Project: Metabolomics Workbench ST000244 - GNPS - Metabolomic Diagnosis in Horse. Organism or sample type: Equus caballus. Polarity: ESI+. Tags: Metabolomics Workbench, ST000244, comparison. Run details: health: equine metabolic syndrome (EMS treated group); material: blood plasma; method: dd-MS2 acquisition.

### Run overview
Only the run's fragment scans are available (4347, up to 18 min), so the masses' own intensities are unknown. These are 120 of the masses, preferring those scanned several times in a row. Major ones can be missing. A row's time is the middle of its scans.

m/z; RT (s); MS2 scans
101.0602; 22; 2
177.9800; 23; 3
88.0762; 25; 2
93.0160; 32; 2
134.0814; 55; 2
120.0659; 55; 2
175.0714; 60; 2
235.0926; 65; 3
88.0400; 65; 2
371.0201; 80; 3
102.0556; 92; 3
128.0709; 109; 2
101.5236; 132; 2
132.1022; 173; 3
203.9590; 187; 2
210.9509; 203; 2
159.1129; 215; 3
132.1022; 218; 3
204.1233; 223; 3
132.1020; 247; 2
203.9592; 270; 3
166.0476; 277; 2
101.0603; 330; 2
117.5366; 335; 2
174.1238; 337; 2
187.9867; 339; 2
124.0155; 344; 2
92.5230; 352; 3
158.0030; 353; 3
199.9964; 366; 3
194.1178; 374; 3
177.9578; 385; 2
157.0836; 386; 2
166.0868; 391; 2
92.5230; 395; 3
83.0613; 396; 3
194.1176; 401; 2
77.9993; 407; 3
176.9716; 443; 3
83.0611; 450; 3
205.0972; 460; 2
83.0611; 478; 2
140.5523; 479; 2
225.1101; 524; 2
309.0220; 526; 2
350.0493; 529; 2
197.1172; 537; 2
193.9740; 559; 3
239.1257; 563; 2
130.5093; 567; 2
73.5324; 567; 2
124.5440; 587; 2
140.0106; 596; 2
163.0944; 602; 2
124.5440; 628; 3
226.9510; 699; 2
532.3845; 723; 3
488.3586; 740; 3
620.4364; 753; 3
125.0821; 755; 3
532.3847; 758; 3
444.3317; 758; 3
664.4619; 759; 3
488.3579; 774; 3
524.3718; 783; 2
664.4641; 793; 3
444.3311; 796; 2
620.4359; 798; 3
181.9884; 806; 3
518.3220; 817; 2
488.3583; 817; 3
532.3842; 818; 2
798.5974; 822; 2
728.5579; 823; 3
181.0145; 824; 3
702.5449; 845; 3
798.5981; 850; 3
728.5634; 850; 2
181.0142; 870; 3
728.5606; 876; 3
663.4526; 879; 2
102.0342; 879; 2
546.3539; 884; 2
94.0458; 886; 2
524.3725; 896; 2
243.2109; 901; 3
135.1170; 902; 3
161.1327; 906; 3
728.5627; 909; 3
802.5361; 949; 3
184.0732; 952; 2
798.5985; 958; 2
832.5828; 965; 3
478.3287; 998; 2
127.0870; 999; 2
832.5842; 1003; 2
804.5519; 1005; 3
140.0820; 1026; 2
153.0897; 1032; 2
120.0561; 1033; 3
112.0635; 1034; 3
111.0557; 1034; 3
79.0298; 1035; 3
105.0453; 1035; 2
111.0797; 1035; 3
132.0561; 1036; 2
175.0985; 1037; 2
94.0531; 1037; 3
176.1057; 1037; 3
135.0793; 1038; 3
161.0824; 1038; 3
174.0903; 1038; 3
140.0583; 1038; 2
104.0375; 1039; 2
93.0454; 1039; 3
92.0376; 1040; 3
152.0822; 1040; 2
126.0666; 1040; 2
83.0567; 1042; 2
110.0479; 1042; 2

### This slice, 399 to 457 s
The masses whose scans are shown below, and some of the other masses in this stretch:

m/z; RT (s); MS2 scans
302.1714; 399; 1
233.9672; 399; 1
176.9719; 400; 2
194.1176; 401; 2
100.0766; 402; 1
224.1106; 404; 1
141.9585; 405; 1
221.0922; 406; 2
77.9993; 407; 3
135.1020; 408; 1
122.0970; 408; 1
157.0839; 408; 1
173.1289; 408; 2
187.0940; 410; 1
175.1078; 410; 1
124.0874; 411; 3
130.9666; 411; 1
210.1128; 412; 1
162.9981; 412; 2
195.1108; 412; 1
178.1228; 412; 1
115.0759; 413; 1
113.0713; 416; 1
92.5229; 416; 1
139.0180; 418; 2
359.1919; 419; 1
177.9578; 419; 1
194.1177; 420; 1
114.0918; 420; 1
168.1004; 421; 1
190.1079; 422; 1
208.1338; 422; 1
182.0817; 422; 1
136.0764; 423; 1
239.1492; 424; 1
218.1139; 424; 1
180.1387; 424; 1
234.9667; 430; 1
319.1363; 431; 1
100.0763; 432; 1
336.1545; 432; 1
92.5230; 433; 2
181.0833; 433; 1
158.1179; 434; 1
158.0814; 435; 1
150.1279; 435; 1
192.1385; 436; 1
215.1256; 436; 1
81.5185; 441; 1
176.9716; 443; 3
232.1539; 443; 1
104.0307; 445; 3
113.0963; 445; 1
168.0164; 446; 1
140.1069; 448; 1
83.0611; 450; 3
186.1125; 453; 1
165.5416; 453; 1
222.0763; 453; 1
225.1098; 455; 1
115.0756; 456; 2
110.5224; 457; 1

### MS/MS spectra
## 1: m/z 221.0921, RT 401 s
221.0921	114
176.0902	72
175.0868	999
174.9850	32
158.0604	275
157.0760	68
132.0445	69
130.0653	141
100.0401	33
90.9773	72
Assigned product ions: 175.0868 C10H11N2O+, 158.0604 C10H8NO+, 130.0653 C9H8N+. C11H13N2O3+; most likely C11H12N2O3 as [M+H]+. No structure assigned. Class: Indoles and derivatives.
Candidates for C11H12N2O3 [M+H]+, with the chance of each:
Oxindolylalanine, NC(CC1C(=O)Nc2ccccc21)C(=O)O (0.41)
O=C(O)C1CC2c3ccccc3NOC2N1 (0.04)
2-(3-amino-2-oxo-3,4-dihydro-1H-quinolin-4-yl)acetic acid, NC1C(=O)Nc2ccccc2C1CC(=O)O (0.04)
O=C(O)C1CC2(O)c3ccccc3NC2N1 (0.03)
other (0.48)

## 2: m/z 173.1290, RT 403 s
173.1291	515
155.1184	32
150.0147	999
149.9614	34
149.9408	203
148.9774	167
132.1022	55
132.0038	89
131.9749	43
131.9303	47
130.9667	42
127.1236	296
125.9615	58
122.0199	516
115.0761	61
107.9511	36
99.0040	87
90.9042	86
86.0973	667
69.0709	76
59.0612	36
Precursor loses CH2O2 to 127.1236. Peaks explained: 132.1022 C6H14NO2+, 127.1236 C7H15N2+, 115.0761 C6H11O2+, 86.0973 C5H12N+, 69.0709 C5H9+. C8H17N2O2+; most likely C8H16N2O2 as [M+H]+. No structure assigned. Much of the strong signal is not assigned to this ion.

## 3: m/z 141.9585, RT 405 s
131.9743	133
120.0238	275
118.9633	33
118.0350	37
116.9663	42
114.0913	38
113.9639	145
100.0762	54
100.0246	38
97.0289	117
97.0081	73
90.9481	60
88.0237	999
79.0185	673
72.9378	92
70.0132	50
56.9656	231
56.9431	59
Likely inorganic or metal-containing ion. A better scan would help confirm this.

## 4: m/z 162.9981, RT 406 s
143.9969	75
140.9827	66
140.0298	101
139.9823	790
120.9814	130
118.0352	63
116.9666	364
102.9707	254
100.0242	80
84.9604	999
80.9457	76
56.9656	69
Likely inorganic or metal-containing ion.

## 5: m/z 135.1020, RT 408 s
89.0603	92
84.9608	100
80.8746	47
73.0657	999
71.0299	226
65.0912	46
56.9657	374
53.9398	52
Assigned product ions: 89.0603 C4H9O2+, 73.0657 C4H9O+. [M+H]+ of C6H14O3; best candidate, uncertain: 2-(2-Ethoxyethoxy)ethanol, CCOCCOCCO. Class: Organooxygen compounds.
Candidates for C6H14O3 [M+H]+, with the chance of each:
2-(2-Ethoxyethoxy)ethanol, CCOCCOCCO (0.64)
other (0.36)

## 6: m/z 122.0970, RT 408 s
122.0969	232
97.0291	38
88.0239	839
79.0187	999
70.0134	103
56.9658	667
Best ion formula, uncertain: C8H12N+. The call may need more than this one scan. Much of the strong signal is not assigned to this ion.

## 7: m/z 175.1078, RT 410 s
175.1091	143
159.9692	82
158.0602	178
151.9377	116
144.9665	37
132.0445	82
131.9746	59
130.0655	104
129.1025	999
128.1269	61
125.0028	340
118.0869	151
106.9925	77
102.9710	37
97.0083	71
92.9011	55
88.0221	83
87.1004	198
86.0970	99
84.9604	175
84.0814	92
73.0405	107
Peaks explained: 129.1025 C6H13N2O+, 118.0869 C5H12NO2+, 86.0970 C5H12N+, 84.0814 C5H10N+, 73.0405 C2H5N2O+. C7H15N2O3+; most likely C7H14N2O3 as [M+H]+. No structure assigned. Class: Carboxylic acids and derivatives.

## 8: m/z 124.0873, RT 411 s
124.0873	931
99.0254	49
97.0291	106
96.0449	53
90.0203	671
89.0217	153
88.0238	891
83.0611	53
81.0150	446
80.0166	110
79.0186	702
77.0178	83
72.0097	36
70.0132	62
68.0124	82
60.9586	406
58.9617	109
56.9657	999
Best ion formula, uncertain: C6H10N3+. Much of the strong signal is not assigned to this ion.

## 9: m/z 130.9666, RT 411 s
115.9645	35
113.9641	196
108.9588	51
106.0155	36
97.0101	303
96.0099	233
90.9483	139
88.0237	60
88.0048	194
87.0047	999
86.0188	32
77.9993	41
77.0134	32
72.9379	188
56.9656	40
Probably not a sample metabolite as such: iron adduct ion, FeC2H5NO2+.

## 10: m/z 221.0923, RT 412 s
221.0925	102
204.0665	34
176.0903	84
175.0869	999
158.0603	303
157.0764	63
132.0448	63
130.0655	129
Fragment formulas: 175.0869 C10H11N2O+, 158.0603 C10H8NO+, 157.0764 C10H9N2+, 132.0448 C8H6NO+, 130.0655 C9H8N+. C11H13N2O3+; most likely C11H12N2O3 as [M+H]+. No structure assigned. Class: Indoles and derivatives.
Candidates for C11H12N2O3 [M+H]+, with the chance of each:
Oxindolylalanine, NC(CC1C(=O)Nc2ccccc21)C(=O)O (0.41)
O=C(O)C1CC2c3ccccc3NOC2N1 (0.04)
2-(3-amino-2-oxo-3,4-dihydro-1H-quinolin-4-yl)acetic acid, NC1C(=O)Nc2ccccc2C1CC(=O)O (0.04)
O=C(O)C1CC2(O)c3ccccc3NC2N1 (0.03)
other (0.48)

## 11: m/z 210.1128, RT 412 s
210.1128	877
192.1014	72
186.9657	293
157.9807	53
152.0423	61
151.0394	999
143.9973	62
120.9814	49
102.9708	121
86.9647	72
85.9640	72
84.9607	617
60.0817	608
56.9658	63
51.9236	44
Precursor loses C3H9N to 151.0394. Best ion formula, uncertain: C11H16NO3+. A better scan would help confirm this.

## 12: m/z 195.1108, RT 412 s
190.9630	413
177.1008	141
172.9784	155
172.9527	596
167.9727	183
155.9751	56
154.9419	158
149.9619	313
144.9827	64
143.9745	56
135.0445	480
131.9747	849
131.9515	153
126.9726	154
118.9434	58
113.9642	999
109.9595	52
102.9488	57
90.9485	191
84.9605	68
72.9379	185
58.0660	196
Comes out with scan 2, and the two masses fit one molecule, C8H16N2O2, as [M+H]+ there and [M+Na]+ here. That would make the ion C8H16N2NaO2+.

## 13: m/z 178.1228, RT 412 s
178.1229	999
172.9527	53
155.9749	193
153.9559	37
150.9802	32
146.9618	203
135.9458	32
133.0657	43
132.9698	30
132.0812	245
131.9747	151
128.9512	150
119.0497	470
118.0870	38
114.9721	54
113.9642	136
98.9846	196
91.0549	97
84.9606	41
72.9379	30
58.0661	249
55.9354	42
Precursor loses C2H6O to 132.0812, C3H9N to 119.0497. Peaks explained: 132.0812 C9H10N+, 119.0497 C8H7O+, 58.0661 C3H8N+. Ion formula C11H16NO+; adduct and structure open.

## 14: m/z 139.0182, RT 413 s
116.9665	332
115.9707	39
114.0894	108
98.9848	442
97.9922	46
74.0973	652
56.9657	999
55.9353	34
Likely inorganic or metal-containing ion.

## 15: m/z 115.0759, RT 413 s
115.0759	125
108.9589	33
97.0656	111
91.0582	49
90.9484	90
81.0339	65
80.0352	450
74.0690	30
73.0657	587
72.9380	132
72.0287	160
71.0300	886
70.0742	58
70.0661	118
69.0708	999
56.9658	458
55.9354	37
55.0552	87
Precursor loses H2O to 97.0656, C2H2O to 73.0657, CH2O2 to 69.0708. Low-mass fragments fit 73.0657 C4H9O+, 70.0661 C4H8N+, 69.0708 C5H9+, 55.0552 C4H7+. No formula scored well. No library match.

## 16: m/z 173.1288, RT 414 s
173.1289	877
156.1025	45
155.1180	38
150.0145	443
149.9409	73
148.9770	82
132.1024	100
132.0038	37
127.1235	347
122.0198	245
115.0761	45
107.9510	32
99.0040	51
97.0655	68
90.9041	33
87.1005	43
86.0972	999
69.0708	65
Fragments: 132.1024 C6H14NO2+, 127.1235 C7H15N2+, 97.0655 C6H9O+, 86.0972 C5H12N+. C8H17N2O2+; most likely C8H16N2O2 as [M+H]+. No structure assigned. Class: Carboxylic acids and derivatives.

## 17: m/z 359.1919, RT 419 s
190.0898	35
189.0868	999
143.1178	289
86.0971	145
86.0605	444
Fragments: 189.0868 C7H13N2O4+, 143.1178 C7H15N2O+, 86.0605 C4H8NO+. C15H27N4O6+; most likely C15H26N4O6 as [M+H]+. No structure assigned.
Candidates for C15H26N4O6 [M+H]+, with the chance of each:
CC(C)CC(NC(=O)CN)C(=O)N1CC(O)CC1C(=O)NCC(=O)O (in silico) (0.10)
CCC(C)C(NC(=O)CN)C(=O)N1CC(O)CC1C(=O)NCC(=O)O (in silico) (0.04)
other (0.86)

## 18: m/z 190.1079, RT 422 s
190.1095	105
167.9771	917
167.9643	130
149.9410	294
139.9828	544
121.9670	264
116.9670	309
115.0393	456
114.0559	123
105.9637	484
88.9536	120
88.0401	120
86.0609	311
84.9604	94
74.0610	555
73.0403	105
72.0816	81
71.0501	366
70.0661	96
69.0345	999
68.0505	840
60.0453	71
Assigned product ions: 74.0610 C3H8NO+, 69.0345 C4H5O+, 68.0505 C4H6N+. Ion formula C8H16NO4+; adduct and structure open.

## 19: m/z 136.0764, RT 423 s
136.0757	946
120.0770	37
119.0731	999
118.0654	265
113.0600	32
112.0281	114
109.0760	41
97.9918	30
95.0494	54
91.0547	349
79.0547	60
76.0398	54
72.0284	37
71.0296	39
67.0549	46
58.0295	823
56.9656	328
Ion formula C8H10NO+; adduct and structure open. Possibly formed in the source.

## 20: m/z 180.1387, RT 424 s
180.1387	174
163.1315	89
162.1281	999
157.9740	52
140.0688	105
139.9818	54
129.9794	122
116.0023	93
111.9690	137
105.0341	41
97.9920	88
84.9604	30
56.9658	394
Ion formula C11H18NO+; adduct and structure open.

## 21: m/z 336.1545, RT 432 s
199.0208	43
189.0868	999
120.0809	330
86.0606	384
Peaks explained: 189.0868 C7H13N2O4+, 120.0809 C8H10N+, 86.0606 C4H8NO+. C16H22N3O5+; most likely C16H21N3O5 as [M+H]+. No structure assigned.
Candidates for C16H21N3O5 [M+H]+, with the chance of each:
NC(Cc1ccccc1)C(=O)N1CC(O)CC1C(=O)NCC(=O)O (in silico) (0.22)
other (0.78)

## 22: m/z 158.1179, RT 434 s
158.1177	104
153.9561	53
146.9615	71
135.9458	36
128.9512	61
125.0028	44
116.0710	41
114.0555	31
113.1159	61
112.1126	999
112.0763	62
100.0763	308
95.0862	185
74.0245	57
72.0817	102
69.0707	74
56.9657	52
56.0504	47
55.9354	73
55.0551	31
Fragment formulas: 112.1126 C7H14N+, 100.0763 C5H10NO+, 95.0862 C7H11+, 72.0817 C4H10N+. Ion formula C8H16NO2+; adduct and structure open.

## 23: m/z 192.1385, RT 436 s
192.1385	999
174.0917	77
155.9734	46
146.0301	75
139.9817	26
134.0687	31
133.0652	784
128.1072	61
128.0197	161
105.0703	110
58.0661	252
Fragments: 133.0652 C9H9O+, 58.0661 C3H8N+. Ion formula C12H18NO+; adduct and structure open.

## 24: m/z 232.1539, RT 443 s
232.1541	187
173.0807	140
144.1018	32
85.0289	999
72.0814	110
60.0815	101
Assigned product ions: 173.0807 C8H13O4+, 144.1018 C7H14NO2+, 85.0289 C4H5O2+, 60.0815 C3H10N+. C11H22NO4, seen as [M]+: CAR 4:0.

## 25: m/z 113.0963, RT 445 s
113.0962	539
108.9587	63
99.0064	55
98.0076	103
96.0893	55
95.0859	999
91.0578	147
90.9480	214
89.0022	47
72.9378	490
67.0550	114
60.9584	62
Fragment formulas: 95.0859 C7H11+, 67.0550 C5H7+. C7H13O+; most likely C7H12O as [M+H]+. No structure assigned.
Candidates for C7H12O [M+H]+, with the chance of each:
2-methylcyclohexanone, CC1CCCCC1=O (0.37)
4-Heptenal, CCC=CCCC=O (0.08)
other (0.55)

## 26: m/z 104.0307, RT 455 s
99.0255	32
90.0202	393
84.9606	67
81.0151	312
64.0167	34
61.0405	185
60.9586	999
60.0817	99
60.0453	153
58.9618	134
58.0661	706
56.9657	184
No formula scored well. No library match.

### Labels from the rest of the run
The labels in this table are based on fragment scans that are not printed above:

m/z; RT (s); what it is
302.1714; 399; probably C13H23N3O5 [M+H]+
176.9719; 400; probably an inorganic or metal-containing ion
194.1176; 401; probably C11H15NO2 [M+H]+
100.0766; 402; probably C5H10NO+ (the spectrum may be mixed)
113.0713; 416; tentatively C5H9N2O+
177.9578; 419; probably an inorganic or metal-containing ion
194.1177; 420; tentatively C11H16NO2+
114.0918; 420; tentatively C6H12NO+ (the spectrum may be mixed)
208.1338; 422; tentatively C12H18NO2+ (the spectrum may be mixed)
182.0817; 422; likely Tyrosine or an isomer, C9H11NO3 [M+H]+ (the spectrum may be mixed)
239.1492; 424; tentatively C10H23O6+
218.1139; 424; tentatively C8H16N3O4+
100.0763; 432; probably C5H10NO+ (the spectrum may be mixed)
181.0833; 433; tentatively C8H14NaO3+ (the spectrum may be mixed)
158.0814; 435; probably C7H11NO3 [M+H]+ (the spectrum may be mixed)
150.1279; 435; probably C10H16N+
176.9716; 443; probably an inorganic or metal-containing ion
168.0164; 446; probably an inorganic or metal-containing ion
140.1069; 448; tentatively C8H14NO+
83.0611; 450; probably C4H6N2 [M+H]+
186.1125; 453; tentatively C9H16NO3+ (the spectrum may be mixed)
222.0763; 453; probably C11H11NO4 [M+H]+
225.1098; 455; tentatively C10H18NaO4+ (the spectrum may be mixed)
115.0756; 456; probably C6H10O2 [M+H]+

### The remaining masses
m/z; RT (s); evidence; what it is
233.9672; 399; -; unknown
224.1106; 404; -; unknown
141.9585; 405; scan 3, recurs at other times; probably an inorganic or metal-containing ion (perhaps background, or a peak's tail)
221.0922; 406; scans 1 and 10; probably C11H12N2O3 [M+H]+
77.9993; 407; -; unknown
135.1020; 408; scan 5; tentatively 2-(2-Ethoxyethoxy)ethanol, C6H14O3 [M+H]+, usually a lab contaminant
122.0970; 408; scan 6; tentatively C8H12N+ (the spectrum may be mixed)
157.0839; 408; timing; probably [M+Na]+ of the molecule that gives 135.1020 (tentatively 2-(2-Ethoxyethoxy)ethanol), usually a lab contaminant
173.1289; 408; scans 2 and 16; probably C8H16N2O2 [M+H]+ (the spectrum may be mixed)
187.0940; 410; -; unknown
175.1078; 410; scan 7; probably C7H14N2O3 [M+H]+
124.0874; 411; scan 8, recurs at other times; tentatively C6H10N3+ (the spectrum may be mixed) (perhaps background, or a peak's tail)
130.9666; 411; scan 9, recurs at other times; probably an iron adduct ion (perhaps background, or a peak's tail)
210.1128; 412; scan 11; tentatively C11H16NO3+
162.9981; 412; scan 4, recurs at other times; probably an inorganic or metal-containing ion (perhaps background, or a peak's tail)
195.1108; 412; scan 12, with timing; probably [M+Na]+ of the molecule that gives 173.1289 (C8H16N2O2)
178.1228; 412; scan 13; probably C11H16NO+
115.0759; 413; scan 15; unknown
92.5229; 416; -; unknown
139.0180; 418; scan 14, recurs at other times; probably an inorganic or metal-containing ion (perhaps background, or a peak's tail)
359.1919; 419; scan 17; probably C15H26N4O6 [M+H]+
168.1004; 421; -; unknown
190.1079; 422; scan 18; C8H16NO4+
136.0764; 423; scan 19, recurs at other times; C8H10NO+ (perhaps background, or a peak's tail)
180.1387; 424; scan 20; C11H18NO+
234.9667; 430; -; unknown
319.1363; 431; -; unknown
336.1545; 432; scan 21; probably C16H21N3O5 [M+H]+
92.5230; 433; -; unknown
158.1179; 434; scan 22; C8H16NO2+
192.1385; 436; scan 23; C12H18NO+
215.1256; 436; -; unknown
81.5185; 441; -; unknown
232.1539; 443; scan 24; putatively CAR 4:0, C11H22NO4 [M]+
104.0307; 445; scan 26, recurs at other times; unknown (perhaps background, or a peak's tail)
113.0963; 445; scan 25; probably C7H12O [M+H]+
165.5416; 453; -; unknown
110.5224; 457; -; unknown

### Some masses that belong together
- At 408 s, 2 masses probably come from one molecule, tentatively 2-(2-Ethoxyethoxy)ethanol (C6H14O3), usually a lab contaminant: 135.1020 [M+H]+ and 157.0839 [M+Na]+.
- At 408 s, 2 masses probably come from one molecule, C8H16N2O2: 173.1289 [M+H]+ and 195.1108 [M+Na]+.